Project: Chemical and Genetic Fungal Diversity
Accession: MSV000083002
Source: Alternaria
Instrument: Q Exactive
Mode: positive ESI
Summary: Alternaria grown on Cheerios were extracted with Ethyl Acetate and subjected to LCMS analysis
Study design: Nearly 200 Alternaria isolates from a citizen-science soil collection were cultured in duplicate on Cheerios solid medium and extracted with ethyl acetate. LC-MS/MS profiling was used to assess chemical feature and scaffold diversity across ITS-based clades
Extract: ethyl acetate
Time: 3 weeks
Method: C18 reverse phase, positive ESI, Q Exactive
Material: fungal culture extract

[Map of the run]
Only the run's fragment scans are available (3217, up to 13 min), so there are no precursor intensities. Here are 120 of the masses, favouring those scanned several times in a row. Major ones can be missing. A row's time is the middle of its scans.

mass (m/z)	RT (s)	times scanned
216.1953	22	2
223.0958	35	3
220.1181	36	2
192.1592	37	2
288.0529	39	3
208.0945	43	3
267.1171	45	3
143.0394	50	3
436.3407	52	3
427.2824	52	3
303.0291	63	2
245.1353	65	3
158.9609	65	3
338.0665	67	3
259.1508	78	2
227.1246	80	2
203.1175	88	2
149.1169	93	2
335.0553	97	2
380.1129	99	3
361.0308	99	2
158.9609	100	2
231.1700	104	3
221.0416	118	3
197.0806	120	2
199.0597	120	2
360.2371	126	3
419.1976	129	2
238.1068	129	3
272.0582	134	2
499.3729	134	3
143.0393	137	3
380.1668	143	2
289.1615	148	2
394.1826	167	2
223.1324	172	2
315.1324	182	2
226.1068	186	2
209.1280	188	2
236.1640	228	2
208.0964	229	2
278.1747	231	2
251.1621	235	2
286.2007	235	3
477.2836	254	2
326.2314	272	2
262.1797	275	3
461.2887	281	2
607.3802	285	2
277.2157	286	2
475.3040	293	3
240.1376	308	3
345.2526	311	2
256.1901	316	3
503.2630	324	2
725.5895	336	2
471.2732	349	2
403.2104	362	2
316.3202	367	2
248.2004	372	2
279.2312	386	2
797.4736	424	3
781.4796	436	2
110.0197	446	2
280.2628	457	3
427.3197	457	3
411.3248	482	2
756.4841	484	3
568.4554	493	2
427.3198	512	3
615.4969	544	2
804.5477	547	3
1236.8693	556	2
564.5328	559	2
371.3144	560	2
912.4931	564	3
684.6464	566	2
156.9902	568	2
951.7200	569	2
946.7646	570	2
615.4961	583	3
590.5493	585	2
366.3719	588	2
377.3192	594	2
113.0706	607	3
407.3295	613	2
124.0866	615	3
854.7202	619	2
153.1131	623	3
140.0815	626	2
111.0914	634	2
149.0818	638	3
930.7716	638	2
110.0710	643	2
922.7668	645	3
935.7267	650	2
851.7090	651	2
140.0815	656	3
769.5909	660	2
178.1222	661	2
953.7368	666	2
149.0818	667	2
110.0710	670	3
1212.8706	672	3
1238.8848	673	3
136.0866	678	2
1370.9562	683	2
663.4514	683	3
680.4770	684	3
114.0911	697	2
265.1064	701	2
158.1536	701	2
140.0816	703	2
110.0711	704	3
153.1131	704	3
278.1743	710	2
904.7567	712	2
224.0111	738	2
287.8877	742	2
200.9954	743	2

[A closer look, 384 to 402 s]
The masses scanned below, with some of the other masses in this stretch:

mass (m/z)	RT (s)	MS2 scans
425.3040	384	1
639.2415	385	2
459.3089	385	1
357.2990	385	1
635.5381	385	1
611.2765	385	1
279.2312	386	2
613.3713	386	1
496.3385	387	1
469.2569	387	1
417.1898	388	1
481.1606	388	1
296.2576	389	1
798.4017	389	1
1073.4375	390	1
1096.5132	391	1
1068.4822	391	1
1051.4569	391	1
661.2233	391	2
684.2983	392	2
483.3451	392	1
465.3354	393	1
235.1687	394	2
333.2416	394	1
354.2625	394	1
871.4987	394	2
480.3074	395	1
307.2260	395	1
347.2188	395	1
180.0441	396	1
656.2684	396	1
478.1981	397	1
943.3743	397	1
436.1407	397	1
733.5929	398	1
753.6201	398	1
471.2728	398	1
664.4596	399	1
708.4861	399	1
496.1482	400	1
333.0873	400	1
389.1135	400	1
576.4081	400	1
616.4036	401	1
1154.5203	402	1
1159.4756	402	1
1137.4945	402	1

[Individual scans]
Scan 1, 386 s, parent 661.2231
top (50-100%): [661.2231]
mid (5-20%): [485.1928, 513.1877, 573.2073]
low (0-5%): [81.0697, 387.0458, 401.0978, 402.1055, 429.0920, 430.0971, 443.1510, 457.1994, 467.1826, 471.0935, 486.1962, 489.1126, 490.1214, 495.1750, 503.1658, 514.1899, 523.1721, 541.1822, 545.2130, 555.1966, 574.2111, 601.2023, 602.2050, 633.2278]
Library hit: CC(=O)OC1(C)C(=O)C2=COC3(C=C2C(=C2C(=O)C(C)(OC(C)=O)C(=O)C4=COC5(CCCC(C)O5)CC42)C1=O)CCCC(C)O3; C34H38O12; [M+Na]+.
Peak formulas, by exact mass: 81.0697 = C6H9+; 387.0458 = C20H12NaO7+; 401.0978 = C22H18NaO6+; 429.0920 = C23H18NaO7+; 443.1510 = C18H28NaO11+; 457.1994 = C29H29O5+; 485.1928 = C28H30NaO6+; 495.1750 = C29H28NaO6+; 503.1658 = C27H28NaO8+; 513.1877 = C29H30NaO7+; 541.1822 = C30H30NaO8+; 545.2130 = C30H34NaO8+; 555.1966 = C31H32NaO8+; 573.2073 = C31H34NaO9+ (C3H4O3 lost); 601.2023 = C32H34NaO10+ (C2H4O2 lost); 633.2278 = C33H38NaO11+ (CO lost); 661.2231 = C34H38NaO12+ precursor

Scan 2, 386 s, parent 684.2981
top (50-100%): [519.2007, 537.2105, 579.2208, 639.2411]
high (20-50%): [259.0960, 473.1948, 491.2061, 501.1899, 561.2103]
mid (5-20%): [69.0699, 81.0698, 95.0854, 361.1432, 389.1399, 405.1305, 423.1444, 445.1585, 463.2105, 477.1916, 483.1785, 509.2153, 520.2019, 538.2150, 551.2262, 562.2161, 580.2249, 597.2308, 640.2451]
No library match. No formula scored well. Neutral losses: C2H7N to 639.2411. Small ions: 95.0854 C7H11+, 81.0698 C6H9+, 69.0699 C5H9+.

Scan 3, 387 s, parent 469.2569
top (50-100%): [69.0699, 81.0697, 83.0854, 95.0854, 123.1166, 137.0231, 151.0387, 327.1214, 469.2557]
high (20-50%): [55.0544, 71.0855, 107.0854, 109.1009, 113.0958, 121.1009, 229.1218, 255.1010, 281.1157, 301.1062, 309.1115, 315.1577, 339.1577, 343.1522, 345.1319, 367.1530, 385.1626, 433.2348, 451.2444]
Formula only (level 4): ion C28H37O6+; adduct uncertain.
Peak formulas, by exact mass: 55.0544 = C4H7+; 69.0699 = C5H9+; 71.0855 = C5H11+; 81.0697 = C6H9+; 83.0854 = C6H11+; 95.0854 = C7H11+; 107.0854 = C8H11+; 109.1009 = C8H13+; 113.0958 = C7H13O+; 123.1166 = C9H15+; 137.0231 = C7H5O3+; 151.0387 = C8H7O3+; 229.1218 = C15H17O2+; 255.1010 = C16H15O3+; 281.1157 = C18H17O3+; 301.1062 = C17H17O5+; 309.1115 = C19H17O4+; 315.1577 = C19H23O4+; 327.1214 = C19H19O5+; 339.1577 = C21H23O4+; 343.1522 = C20H23O5+; 345.1319 = C19H21O6+; 367.1530 = C22H23O5+; 385.1626 = C22H25O6+ (C6H12 lost); 433.2348 = C28H33O4+ (2 H2O lost); 469.2557 = C28H37O6+ precursor

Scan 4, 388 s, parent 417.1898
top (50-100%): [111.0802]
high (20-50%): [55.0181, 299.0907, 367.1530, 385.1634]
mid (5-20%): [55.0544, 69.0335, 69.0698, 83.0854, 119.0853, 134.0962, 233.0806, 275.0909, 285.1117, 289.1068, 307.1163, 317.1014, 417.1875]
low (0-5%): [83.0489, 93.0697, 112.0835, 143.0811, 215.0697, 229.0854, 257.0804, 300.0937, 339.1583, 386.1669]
Ion C23H29O7+, likely [M+H]+ of C23H28O7; structure open. (p = 0.85).
Peak formulas, by exact mass: 55.0181 = C3H3O+; 55.0544 = C4H7+; 69.0335 = C4H5O+; 69.0698 = C5H9+; 83.0854 = C6H11+; 93.0697 = C7H9+; 111.0802 = C7H11O+; 119.0853 = C9H11+; 233.0806 = C13H13O4+; 257.0804 = C15H13O4+; 275.0909 = C15H15O5+; 285.1117 = C17H17O4+; 289.1068 = C16H17O5+; 299.0907 = C17H15O5+; 307.1163 = C16H19O6+; 317.1014 = C17H17O6+; 367.1530 = C22H23O5+; 385.1634 = C22H25O6+ (CH4O lost); 417.1875 = C23H29O7+ precursor

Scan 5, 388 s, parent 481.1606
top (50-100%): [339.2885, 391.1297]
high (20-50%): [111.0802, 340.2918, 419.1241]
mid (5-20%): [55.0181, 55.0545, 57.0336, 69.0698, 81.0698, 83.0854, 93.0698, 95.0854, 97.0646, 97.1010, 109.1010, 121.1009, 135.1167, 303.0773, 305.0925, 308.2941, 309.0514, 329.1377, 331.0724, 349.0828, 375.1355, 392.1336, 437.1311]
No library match. No formula scored well. Small ions: 135.1167 C10H15+, 111.0802 C7H11O+, 109.1010 C8H13+, 97.1010 C7H13+, 97.0646 C6H9O+, 95.0854 C7H11+, 93.0698 C7H9+, 83.0854 C6H11+, 81.0698 C6H9+, 69.0698 C5H9+, 57.0336 C3H5O+, 55.0545 C4H7+, 55.0181 C3H3O+.

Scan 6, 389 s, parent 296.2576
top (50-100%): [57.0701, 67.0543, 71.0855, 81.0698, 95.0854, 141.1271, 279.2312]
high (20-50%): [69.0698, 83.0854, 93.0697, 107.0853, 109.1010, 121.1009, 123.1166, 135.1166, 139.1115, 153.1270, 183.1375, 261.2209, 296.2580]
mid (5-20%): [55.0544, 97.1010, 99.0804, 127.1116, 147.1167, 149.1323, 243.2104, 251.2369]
Ion formula C18H34NO2+; adduct and structure open. (p = 1.00).
Peak formulas, by exact mass: 55.0544 = C4H7+; 57.0701 = C4H9+; 67.0543 = C5H7+; 69.0698 = C5H9+; 71.0855 = C5H11+; 81.0698 = C6H9+; 83.0854 = C6H11+; 93.0697 = C7H9+; 95.0854 = C7H11+; 97.1010 = C7H13+; 99.0804 = C6H11O+; 107.0853 = C8H11+; 109.1010 = C8H13+; 123.1166 = C9H15+; 127.1116 = C8H15O+; 135.1166 = C10H15+; 139.1115 = C9H15O+; 141.1271 = C9H17O+; 147.1167 = C11H15+; 149.1323 = C11H17+; 153.1270 = C10H17O+; 183.1375 = C11H19O2+; 243.2104 = C18H27+ (2 H2O + NH3 lost); 251.2369 = C17H31O+ (CH3NO lost); 261.2209 = C18H29O+ (H2O + NH3 lost); 279.2312 = C18H31O2+ (NH3 lost); 296.2580 = C18H34NO2+ precursor

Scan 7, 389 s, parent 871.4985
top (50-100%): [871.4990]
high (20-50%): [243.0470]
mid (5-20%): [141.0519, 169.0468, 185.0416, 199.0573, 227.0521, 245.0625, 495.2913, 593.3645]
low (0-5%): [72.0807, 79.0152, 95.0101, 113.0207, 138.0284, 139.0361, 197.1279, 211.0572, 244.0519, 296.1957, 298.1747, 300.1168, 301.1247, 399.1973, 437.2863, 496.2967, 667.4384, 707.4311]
Tentative composition C43H76NaO16+. (p = 0.67).
Ranked candidates for C43H76O16 [M+Na]+: CCC(C)CC(C)CC(C)C(OC1OC(COC(C)=O)C(O)C(O)C1O)C(C)C=C(C)C(O)C(C)C=C(C)C(O)C(C)C=C(C)C(=O)OCC(O)C(O)C(O)C(O)CO: 0.11; CCC(C)CC(C)CC(C)C(OC1OC(COC(C)=O)C(O)C(O)C1O)C(C)C=C(C)C(O)C(C)C=C(C)C(O)C(C)C=C(C)C(=O)OC(C(O)CO)C(O)C(O)CO: 0.07; something else: 0.82
Peak formulas, by exact mass: 79.0152 = C3H4NaO+; 95.0101 = C3H4NaO2+; 113.0207 = C3H6NaO3+; 139.0361 = C5H8NaO3+; 141.0519 = C5H10NaO3+; 169.0468 = C6H10NaO4+; 185.0416 = C6H10NaO5+; 199.0573 = C7H12NaO5+; 211.0572 = C8H12NaO5+; 227.0521 = C8H12NaO6+; 243.0470 = C8H12NaO7+; 245.0625 = C8H14NaO7+; 301.1247 = C12H22NaO7+; 399.1973 = C18H32NaO8+; 437.2863 = C23H42NaO6+; 495.2913 = C25H44NaO8+; 593.3645 = C31H54NaO9+; 707.4311 = C37H64NaO11+; 871.4990 = C43H76NaO16+ precursor

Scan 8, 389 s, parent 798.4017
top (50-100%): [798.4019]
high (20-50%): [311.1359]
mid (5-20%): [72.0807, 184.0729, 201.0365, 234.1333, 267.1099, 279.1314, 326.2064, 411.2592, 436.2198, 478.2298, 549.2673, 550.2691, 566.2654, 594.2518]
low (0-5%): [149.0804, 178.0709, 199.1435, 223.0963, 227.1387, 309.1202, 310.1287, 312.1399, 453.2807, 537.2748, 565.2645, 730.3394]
Ion C42H57N5NaO9+, likely [M+Na]+ of C42H57N5O9; structure open. Another ion of the same compound would help confirm this. (p = 0.75).
Peak formulas, by exact mass: 72.0807 = C4H10N+; 178.0709 = C6H12NO5+; 199.1435 = C10H19N2O2+; 201.0365 = C6H10NaO6+; 223.0963 = C12H15O4+; 227.1387 = C11H19N2O3+; 234.1333 = C10H20NO5+; 267.1099 = C14H16N2NaO2+; 279.1314 = C12H20N2NaO4+; 309.1202 = C16H18N2NaO3+; 311.1359 = C16H20N2NaO3+; 326.2064 = C16H28N3O4+; 436.2198 = C23H31N3NaO4+; 537.2748 = C34H37N2O4+; 549.2673 = C28H38N4NaO6+; 594.2518 = C28H37N5NaO8+; 730.3394 = C37H49N5NaO9+ (C5H8 lost); 798.4019 = C42H57N5NaO9+ precursor

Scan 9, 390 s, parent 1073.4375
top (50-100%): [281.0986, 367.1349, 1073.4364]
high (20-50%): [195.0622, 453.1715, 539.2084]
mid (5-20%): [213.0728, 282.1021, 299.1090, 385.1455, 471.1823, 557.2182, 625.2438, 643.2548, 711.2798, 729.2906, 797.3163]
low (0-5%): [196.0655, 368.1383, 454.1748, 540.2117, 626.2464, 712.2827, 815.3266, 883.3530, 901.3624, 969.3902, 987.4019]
Ion C48H74NaO25+, likely [M+Na]+ of C48H74O25; structure open. (p = 0.92).
Ranked candidates for C48H74O25 [M+Na]+: CC(O)CC(=O)OC(C)CC(=O)OC(C)CC(=O)OC(C)CC(=O)OC(C)CC(=O)OC(C)CC(=O)OC(C)CC(=O)OC(C)CC(=O)OC(C)CC(=O)OC(C)CC(=O)OC(C)CC(=O)OC(C)CC(=O)O (in silico): 0.22; something else: 0.78
Peak formulas, by exact mass: 195.0622 = C8H12NaO4+; 213.0728 = C8H14NaO5+; 281.0986 = C12H18NaO6+; 299.1090 = C12H20NaO7+; 367.1349 = C16H24NaO8+; 385.1455 = C16H26NaO9+; 453.1715 = C20H30NaO10+; 471.1823 = C20H32NaO11+; 625.2438 = C28H42NaO14+; 643.2548 = C28H44NaO15+; 711.2798 = C32H48NaO16+; 729.2906 = C32H50NaO17+; 797.3163 = C36H54NaO18+; 815.3266 = C36H56NaO19+; 883.3530 = C40H60NaO20+; 1073.4364 = C48H74NaO25+ precursor

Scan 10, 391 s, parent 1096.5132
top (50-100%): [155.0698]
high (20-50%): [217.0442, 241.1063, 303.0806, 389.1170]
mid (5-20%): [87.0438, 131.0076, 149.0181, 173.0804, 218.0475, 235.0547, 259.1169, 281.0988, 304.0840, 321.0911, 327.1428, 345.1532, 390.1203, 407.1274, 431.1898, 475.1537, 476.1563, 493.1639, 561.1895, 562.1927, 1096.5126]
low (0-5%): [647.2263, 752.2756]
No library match. No formula scored well. Small ions: 173.0804 C8H13O4+, 155.0698 C8H11O3+, 87.0438 C4H7O2+.

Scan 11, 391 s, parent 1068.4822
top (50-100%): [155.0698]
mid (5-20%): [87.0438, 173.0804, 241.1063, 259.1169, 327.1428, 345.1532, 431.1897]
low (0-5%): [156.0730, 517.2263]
Elutes with scan 9, and the two masses fit one molecule, C48H74O25, as [M+Na]+ there and [M+NH4]+ here. The ion is then C48H78NO25+.
Ranked candidates for C48H74O25 [M+NH4]+: CC(O)CC(=O)OC(C)CC(=O)OC(C)CC(=O)OC(C)CC(=O)OC(C)CC(=O)OC(C)CC(=O)OC(C)CC(=O)OC(C)CC(=O)OC(C)CC(=O)OC(C)CC(=O)OC(C)CC(=O)OC(C)CC(=O)O (in silico): 0.21; something else: 0.79
Peak formulas, by exact mass: 87.0438 = C4H7O2+; 155.0698 = C8H11O3+; 173.0804 = C8H13O4+; 241.1063 = C12H17O5+; 259.1169 = C12H19O6+; 327.1428 = C16H23O7+; 345.1532 = C16H25O8+; 431.1897 = C20H31O10+

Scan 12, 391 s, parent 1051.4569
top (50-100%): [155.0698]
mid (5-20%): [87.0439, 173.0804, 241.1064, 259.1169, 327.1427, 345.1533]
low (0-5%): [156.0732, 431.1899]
Appears at about the same time as scan 9, and together they fit one molecule, C48H74O25, as [M+Na]+ there and [M+H]+ here. That would make the ion C48H75O25+.
Peak formulas, by exact mass: 87.0439 = C4H7O2+; 155.0698 = C8H11O3+; 173.0804 = C8H13O4+; 241.1064 = C12H17O5+; 259.1169 = C12H19O6+; 327.1427 = C16H23O7+; 345.1533 = C16H25O8+

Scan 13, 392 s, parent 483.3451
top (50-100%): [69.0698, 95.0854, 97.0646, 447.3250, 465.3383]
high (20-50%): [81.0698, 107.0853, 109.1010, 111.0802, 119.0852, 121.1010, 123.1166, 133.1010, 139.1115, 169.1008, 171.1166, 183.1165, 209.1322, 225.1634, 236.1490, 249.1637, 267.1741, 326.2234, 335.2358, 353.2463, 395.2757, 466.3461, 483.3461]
Tentative composition C31H47O4+. (p = 0.82).
Peak formulas, by exact mass: 69.0698 = C5H9+; 81.0698 = C6H9+; 95.0854 = C7H11+; 97.0646 = C6H9O+; 107.0853 = C8H11+; 109.1010 = C8H13+; 111.0802 = C7H11O+; 119.0852 = C9H11+; 123.1166 = C9H15+; 133.1010 = C10H13+; 139.1115 = C9H15O+; 169.1008 = C13H13+; 171.1166 = C13H15+; 183.1165 = C14H15+; 209.1322 = C16H17+; 225.1634 = C17H21+; 249.1637 = C19H21+; 267.1741 = C19H23O+; 326.2234 = C22H30O2+•; 335.2358 = C24H31O+; 353.2463 = C24H33O2+; 447.3250 = C31H43O2+ (2 H2O lost); 483.3461 = C31H47O4+ precursor

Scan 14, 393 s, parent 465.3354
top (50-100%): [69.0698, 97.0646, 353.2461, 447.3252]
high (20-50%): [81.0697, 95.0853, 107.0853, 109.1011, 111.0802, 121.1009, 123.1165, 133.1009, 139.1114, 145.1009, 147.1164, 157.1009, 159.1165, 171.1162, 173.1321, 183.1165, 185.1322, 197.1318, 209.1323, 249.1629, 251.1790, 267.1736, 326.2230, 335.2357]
Ion formula C31H45O3+; adduct and structure open. (p = 0.98).
Peak formulas, by exact mass: 69.0698 = C5H9+; 81.0697 = C6H9+; 95.0853 = C7H11+; 97.0646 = C6H9O+; 107.0853 = C8H11+; 109.1011 = C8H13+; 111.0802 = C7H11O+; 123.1165 = C9H15+; 133.1009 = C10H13+; 139.1114 = C9H15O+; 145.1009 = C11H13+; 147.1164 = C11H15+; 157.1009 = C12H13+; 159.1165 = C12H15+; 171.1162 = C13H15+; 173.1321 = C13H17+; 183.1165 = C14H15+; 185.1322 = C14H17+; 197.1318 = C15H17+; 209.1323 = C16H17+; 249.1629 = C19H21+; 251.1790 = C19H23+; 267.1736 = C19H23O+; 326.2230 = C22H30O2+•; 335.2357 = C24H31O+; 353.2461 = C24H33O2+; 447.3252 = C31H43O2+ (H2O lost)

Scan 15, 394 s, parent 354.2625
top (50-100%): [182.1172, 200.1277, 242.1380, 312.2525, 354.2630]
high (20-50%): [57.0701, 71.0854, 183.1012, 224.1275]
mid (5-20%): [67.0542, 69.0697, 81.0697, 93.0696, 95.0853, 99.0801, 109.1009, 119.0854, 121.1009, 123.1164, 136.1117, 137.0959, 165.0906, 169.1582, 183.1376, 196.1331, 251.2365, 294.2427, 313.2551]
Ion formula C20H36NO4+; adduct and structure open. (p = 1.00).
Peak formulas, by exact mass: 57.0701 = C4H9+; 67.0542 = C5H7+; 69.0697 = C5H9+; 71.0854 = C5H11+; 81.0697 = C6H9+; 93.0696 = C7H9+; 95.0853 = C7H11+; 99.0801 = C6H11O+; 109.1009 = C8H13+; 119.0854 = C9H11+; 123.1164 = C9H15+; 136.1117 = C9H14N+; 137.0959 = C9H13O+; 165.0906 = C10H13O2+; 169.1582 = C11H21O+; 182.1172 = C10H16NO2+; 183.1012 = C10H15O3+; 183.1376 = C11H19O2+; 196.1331 = C11H18NO2+; 200.1277 = C10H18NO3+; 224.1275 = C12H18NO3+; 242.1380 = C12H20NO4+; 251.2365 = C17H31O+; 294.2427 = C18H32NO2+ (C2H4O2 lost); 312.2525 = C18H34NO3+ (C2H2O lost); 354.2630 = C20H36NO4+ precursor

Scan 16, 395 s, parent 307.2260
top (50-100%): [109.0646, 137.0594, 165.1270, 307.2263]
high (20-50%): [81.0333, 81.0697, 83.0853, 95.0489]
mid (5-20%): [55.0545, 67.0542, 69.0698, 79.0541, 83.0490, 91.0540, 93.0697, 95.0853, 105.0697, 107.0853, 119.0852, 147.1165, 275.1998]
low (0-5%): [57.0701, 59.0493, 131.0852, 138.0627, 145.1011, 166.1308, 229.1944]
Ion formula C19H31O3+; adduct and structure open. (p = 1.00).
Peak formulas, by exact mass: 55.0545 = C4H7+; 67.0542 = C5H7+; 69.0698 = C5H9+; 79.0541 = C6H7+; 81.0333 = C5H5O+; 81.0697 = C6H9+; 83.0490 = C5H7O+; 83.0853 = C6H11+; 91.0540 = C7H7+; 93.0697 = C7H9+; 95.0489 = C6H7O+; 95.0853 = C7H11+; 105.0697 = C8H9+; 107.0853 = C8H11+; 109.0646 = C7H9O+; 119.0852 = C9H11+; 137.0594 = C8H9O2+; 147.1165 = C11H15+; 165.1270 = C11H17O+; 275.1998 = C18H27O2+ (CH4O lost); 307.2263 = C19H31O3+ precursor

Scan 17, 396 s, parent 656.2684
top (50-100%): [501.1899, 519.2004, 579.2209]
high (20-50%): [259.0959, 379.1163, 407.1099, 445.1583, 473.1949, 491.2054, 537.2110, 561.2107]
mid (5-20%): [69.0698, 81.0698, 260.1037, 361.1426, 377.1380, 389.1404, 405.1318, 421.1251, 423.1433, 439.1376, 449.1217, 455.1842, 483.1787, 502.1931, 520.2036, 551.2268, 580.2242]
Appears at about the same time as scan 1, and the two masses fit one molecule, C34H38O12, as [M+Na]+ there and [M+NH4]+ here. That would make the ion C34H42NO12+.
Peak formulas, by exact mass: 69.0698 = C5H9+; 81.0698 = C6H9+; 259.0959 = C15H15O4+; 260.1037 = C15H16O4+•; 361.1426 = C23H21O4+; 377.1380 = C23H21O5+; 379.1163 = C22H19O6+; 405.1318 = C24H21O6+; 423.1433 = C24H23O7+; 439.1376 = C24H23O8+; 445.1583 = C19H27NO11+•; 449.1217 = C25H21O8+; 473.1949 = C29H29O6+; 491.2054 = C29H31O7+; 519.2004 = C30H31O8+; 537.2110 = C30H33O9+; 551.2268 = C31H35O9+; 561.2107 = C32H33O9+; 579.2209 = C32H35O10+ (C2H7NO2 lost)

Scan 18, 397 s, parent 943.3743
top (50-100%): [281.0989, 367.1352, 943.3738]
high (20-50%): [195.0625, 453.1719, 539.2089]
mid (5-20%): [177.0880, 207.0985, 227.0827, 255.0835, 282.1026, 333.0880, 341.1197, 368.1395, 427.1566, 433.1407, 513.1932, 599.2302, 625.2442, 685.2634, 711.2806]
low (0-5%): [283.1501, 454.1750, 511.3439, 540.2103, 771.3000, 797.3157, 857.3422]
Ion C42H64NaO22+, likely [M+Na]+ of C42H64O22; structure open. (p = 0.75).
Ranked candidates for C42H64O22 [M+Na]+: CC(=O)OC(C)CC(=O)OC(C)CC(=O)OC(C)CC(=O)OC(C)CC(=O)OC(C)CC(=O)OC(C)CC(=O)OC(C)CC(=O)OC(C)CC(=O)OC(C)CC(=O)OC(C)CC(=O)O (in silico): 0.18; something else: 0.82
Peak formulas, by exact mass: 177.0880 = C9H14NaO2+; 195.0625 = C8H12NaO4+; 207.0985 = C10H16NaO3+; 255.0835 = C10H16NaO6+; 281.0989 = C12H18NaO6+; 341.1197 = C14H22NaO8+; 367.1352 = C16H24NaO8+; 427.1566 = C18H28NaO10+; 453.1719 = C20H30NaO10+; 513.1932 = C22H34NaO12+; 539.2089 = C24H36NaO12+; 625.2442 = C28H42NaO14+; 711.2806 = C32H48NaO16+; 797.3157 = C36H54NaO18+; 943.3738 = C42H64NaO22+ precursor

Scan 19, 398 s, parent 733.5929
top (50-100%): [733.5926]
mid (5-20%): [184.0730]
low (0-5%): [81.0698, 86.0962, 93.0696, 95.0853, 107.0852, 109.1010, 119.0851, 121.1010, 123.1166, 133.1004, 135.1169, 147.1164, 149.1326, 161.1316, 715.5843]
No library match. No formula scored well. Neutral losses: H2O to 715.5843. Small ions: 149.1326 C11H17+, 135.1169 C10H15+, 133.1004 C10H13+, 109.1010 C8H13+, 107.0852 C8H11+, 95.0853 C7H11+, 93.0696 C7H9+, 86.0962 C5H12N+, 81.0698 C6H9+.

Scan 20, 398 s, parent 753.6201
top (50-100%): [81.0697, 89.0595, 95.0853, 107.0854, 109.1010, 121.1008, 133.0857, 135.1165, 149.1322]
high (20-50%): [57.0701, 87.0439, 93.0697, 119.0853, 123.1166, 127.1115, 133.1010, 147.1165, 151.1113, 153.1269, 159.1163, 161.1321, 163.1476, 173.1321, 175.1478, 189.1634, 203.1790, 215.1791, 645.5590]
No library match. No formula scored well. Small ions: 173.1321 C13H17+, 163.1476 C12H19+, 161.1321 C12H17+, 159.1163 C12H15+, 153.1269 C10H17O+, 151.1113 C10H15O+, 149.1322 C11H17+, 147.1165 C11H15+, 135.1165 C10H15+, 133.1010 C10H13+, 133.0857 C6H13O3+, 127.1115 C8H15O+, 123.1166 C9H15+, 119.0853 C9H11+, 109.1010 C8H13+, 107.0854 C8H11+, 95.0853 C7H11+, 93.0697 C7H9+, 89.0595 C4H9O2+, 87.0439 C4H7O2+, 81.0697 C6H9+, 57.0701 C4H9+. Often a marker: 133.0857 (polyethylene glycol unit), 89.0595 (polyethylene glycol unit); isomers are possible.

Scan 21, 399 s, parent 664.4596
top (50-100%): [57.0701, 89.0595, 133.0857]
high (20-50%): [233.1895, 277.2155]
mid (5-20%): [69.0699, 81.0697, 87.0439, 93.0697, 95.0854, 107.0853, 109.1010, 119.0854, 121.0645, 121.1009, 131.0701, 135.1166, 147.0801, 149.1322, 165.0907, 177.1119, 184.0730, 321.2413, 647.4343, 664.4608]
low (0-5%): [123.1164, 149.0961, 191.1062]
Ion C34H66NO11+, likely [M+NH4]+ of C34H62O11; structure open. (p = 0.97).
Ranked candidates for C34H62O11 [M+NH4]+: Oxtoxynol-10, CC(C)(C)CC(C)(C)c1ccc(OCCOCCOCCOCCOCCOCCOCCOCCOCCOCCO)cc1: 0.48; CCCCCCCCc1ccc(OCCOCCOCCOCCOCCOCCOCCOCCOCCOCCO)cc1: 0.10; something else: 0.42
Peak formulas, by exact mass: 57.0701 = C4H9+; 69.0699 = C5H9+; 81.0697 = C6H9+; 87.0439 = C4H7O2+; 89.0595 = C4H9O2+; 93.0697 = C7H9+; 95.0854 = C7H11+; 107.0853 = C8H11+; 109.1010 = C8H13+; 119.0854 = C9H11+; 121.0645 = C8H9O+; 123.1164 = C9H15+; 131.0701 = C6H11O3+; 133.0857 = C6H13O3+; 135.1166 = C10H15+; 147.0801 = C10H11O+; 149.0961 = C10H13O+; 149.1322 = C11H17+; 165.0907 = C10H13O2+; 177.1119 = C8H17O4+; 191.1062 = C12H15O2+; 233.1895 = C16H25O+; 277.2155 = C18H29O2+; 321.2413 = C20H33O3+; 647.4343 = C34H63O11+ (NH3 lost); 664.4608 = C34H66NO11+ precursor

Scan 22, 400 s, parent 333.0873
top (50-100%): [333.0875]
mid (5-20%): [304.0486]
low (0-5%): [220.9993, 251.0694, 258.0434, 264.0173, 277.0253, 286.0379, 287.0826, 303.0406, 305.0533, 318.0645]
Likely metal adduct ion. (p = 0.68)

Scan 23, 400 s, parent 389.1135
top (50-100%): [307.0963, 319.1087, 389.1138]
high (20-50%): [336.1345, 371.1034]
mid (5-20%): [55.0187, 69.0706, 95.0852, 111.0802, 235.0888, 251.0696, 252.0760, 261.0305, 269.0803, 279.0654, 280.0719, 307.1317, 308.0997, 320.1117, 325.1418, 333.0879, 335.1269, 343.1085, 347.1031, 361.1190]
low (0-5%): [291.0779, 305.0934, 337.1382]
Ion C21H22ClO5+, likely [M+H]+ of C21H21ClO5; structure open. (p = 0.86).
Peak formulas, by exact mass: 55.0187 = C3H3O+; 69.0706 = C5H9+; 95.0852 = C7H11+; 111.0802 = C7H11O+; 235.0888 = C14H16ClO+; 251.0696 = C16H11O3+; 261.0305 = C14H10ClO3+; 269.0803 = C16H13O4+; 291.0779 = C16H16ClO3+ (C5H6O2 lost); 305.0934 = C17H18ClO3+ (C4H4O2 lost); 307.0963 = C19H15O4+; 307.1317 = C20H19O3+ (CH3ClO2 lost); 319.1087 = C18H20ClO3+ (C3H2O2 lost); 325.1418 = C20H21O4+ (CHClO lost); 333.0879 = C18H18ClO4+ (C3H4O lost); 335.1269 = C21H19O4+; 336.1345 = C21H20O4+•; 343.1085 = C20H20ClO3+ (CH2O2 lost); 347.1031 = C19H20ClO4+ (C2H2O lost); 361.1190 = C20H22ClO4+ (CO lost); 371.1034 = C21H20ClO4+ (H2O lost); 389.1138 = C21H22ClO5+ precursor

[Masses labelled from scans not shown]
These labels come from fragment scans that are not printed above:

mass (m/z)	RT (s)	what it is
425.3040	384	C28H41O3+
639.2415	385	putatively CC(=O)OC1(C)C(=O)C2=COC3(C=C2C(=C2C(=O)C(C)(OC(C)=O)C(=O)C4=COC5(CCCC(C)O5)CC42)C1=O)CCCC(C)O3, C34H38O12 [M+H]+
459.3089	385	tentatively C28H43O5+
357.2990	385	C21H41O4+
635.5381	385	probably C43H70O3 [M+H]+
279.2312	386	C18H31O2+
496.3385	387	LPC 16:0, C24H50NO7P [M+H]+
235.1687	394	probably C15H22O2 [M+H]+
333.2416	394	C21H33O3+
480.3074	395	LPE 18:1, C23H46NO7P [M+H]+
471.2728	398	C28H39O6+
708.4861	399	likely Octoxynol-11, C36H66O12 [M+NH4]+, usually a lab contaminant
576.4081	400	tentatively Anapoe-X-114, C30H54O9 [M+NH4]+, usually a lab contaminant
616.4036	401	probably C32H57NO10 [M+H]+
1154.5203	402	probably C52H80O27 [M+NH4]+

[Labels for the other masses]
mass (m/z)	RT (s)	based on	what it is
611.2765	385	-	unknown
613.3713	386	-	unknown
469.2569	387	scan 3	C28H37O6+
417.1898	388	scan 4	probably C23H28O7 [M+H]+
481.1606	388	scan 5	unknown
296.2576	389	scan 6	C18H34NO2+
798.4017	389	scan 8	probably C42H57N5O9 [M+Na]+
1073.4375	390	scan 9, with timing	probably [M+Na]+ of the molecule that gives 1068.4822 (C48H74O25)
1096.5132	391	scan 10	unknown
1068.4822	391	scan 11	probably C48H74O25 [M+NH4]+
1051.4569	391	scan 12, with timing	probably [M+H]+ of the molecule that gives 1068.4822 (C48H74O25)
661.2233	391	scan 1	putatively CC(=O)OC1(C)C(=O)C2=COC3(C=C2C(=C2C(=O)C(C)(OC(C)=O)C(=O)C4=COC5(CCCC(C)O5)CC42)C1=O)CCCC(C)O3, C34H38O12 [M+Na]+
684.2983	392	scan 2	unknown
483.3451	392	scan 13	tentatively C31H47O4+
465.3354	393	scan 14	C31H45O3+
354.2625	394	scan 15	C20H36NO4+
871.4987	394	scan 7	tentatively C43H76NaO16+
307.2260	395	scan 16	C19H31O3+
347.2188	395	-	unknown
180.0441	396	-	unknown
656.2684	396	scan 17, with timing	probably [M+NH4]+ of the molecule that gives 661.2233 (C34H38O12)
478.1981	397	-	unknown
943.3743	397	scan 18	probably C42H64O22 [M+Na]+
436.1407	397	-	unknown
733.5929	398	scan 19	unknown
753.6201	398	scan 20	unknown
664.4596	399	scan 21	probably C34H62O11 [M+NH4]+
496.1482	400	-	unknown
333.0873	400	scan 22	probably a metal adduct ion
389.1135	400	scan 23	probably C21H21ClO5 [M+H]+
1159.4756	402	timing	probably [M+Na]+ of the molecule that gives 1154.5203 (C52H80O27)
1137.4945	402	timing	probably [M+H]+ of the molecule that gives 1154.5203 (C52H80O27)

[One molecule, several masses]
- At 391 s, 3 masses probably come from one molecule, C48H74O25: 1068.4822 [M+NH4]+, 1051.4569 [M+H]+ and 1073.4375 [M+Na]+.
- At 391 s, 2 masses probably come from one molecule, putatively CC(=O)OC1(C)C(=O)C2=COC3(C=C2C(=C2C(=O)C(C)(OC(C)=O)C(=O)C4=COC5(CCCC(C)O5)CC42)C1=O)CCCC(C)O3 (C34H38O12): 661.2233 [M+Na]+ and 656.2684 [M+NH4]+.
- At 402 s, 3 masses probably come from one molecule, C52H80O27: 1154.5203 [M+NH4]+, 1137.4945 [M+H]+ and 1159.4756 [M+Na]+.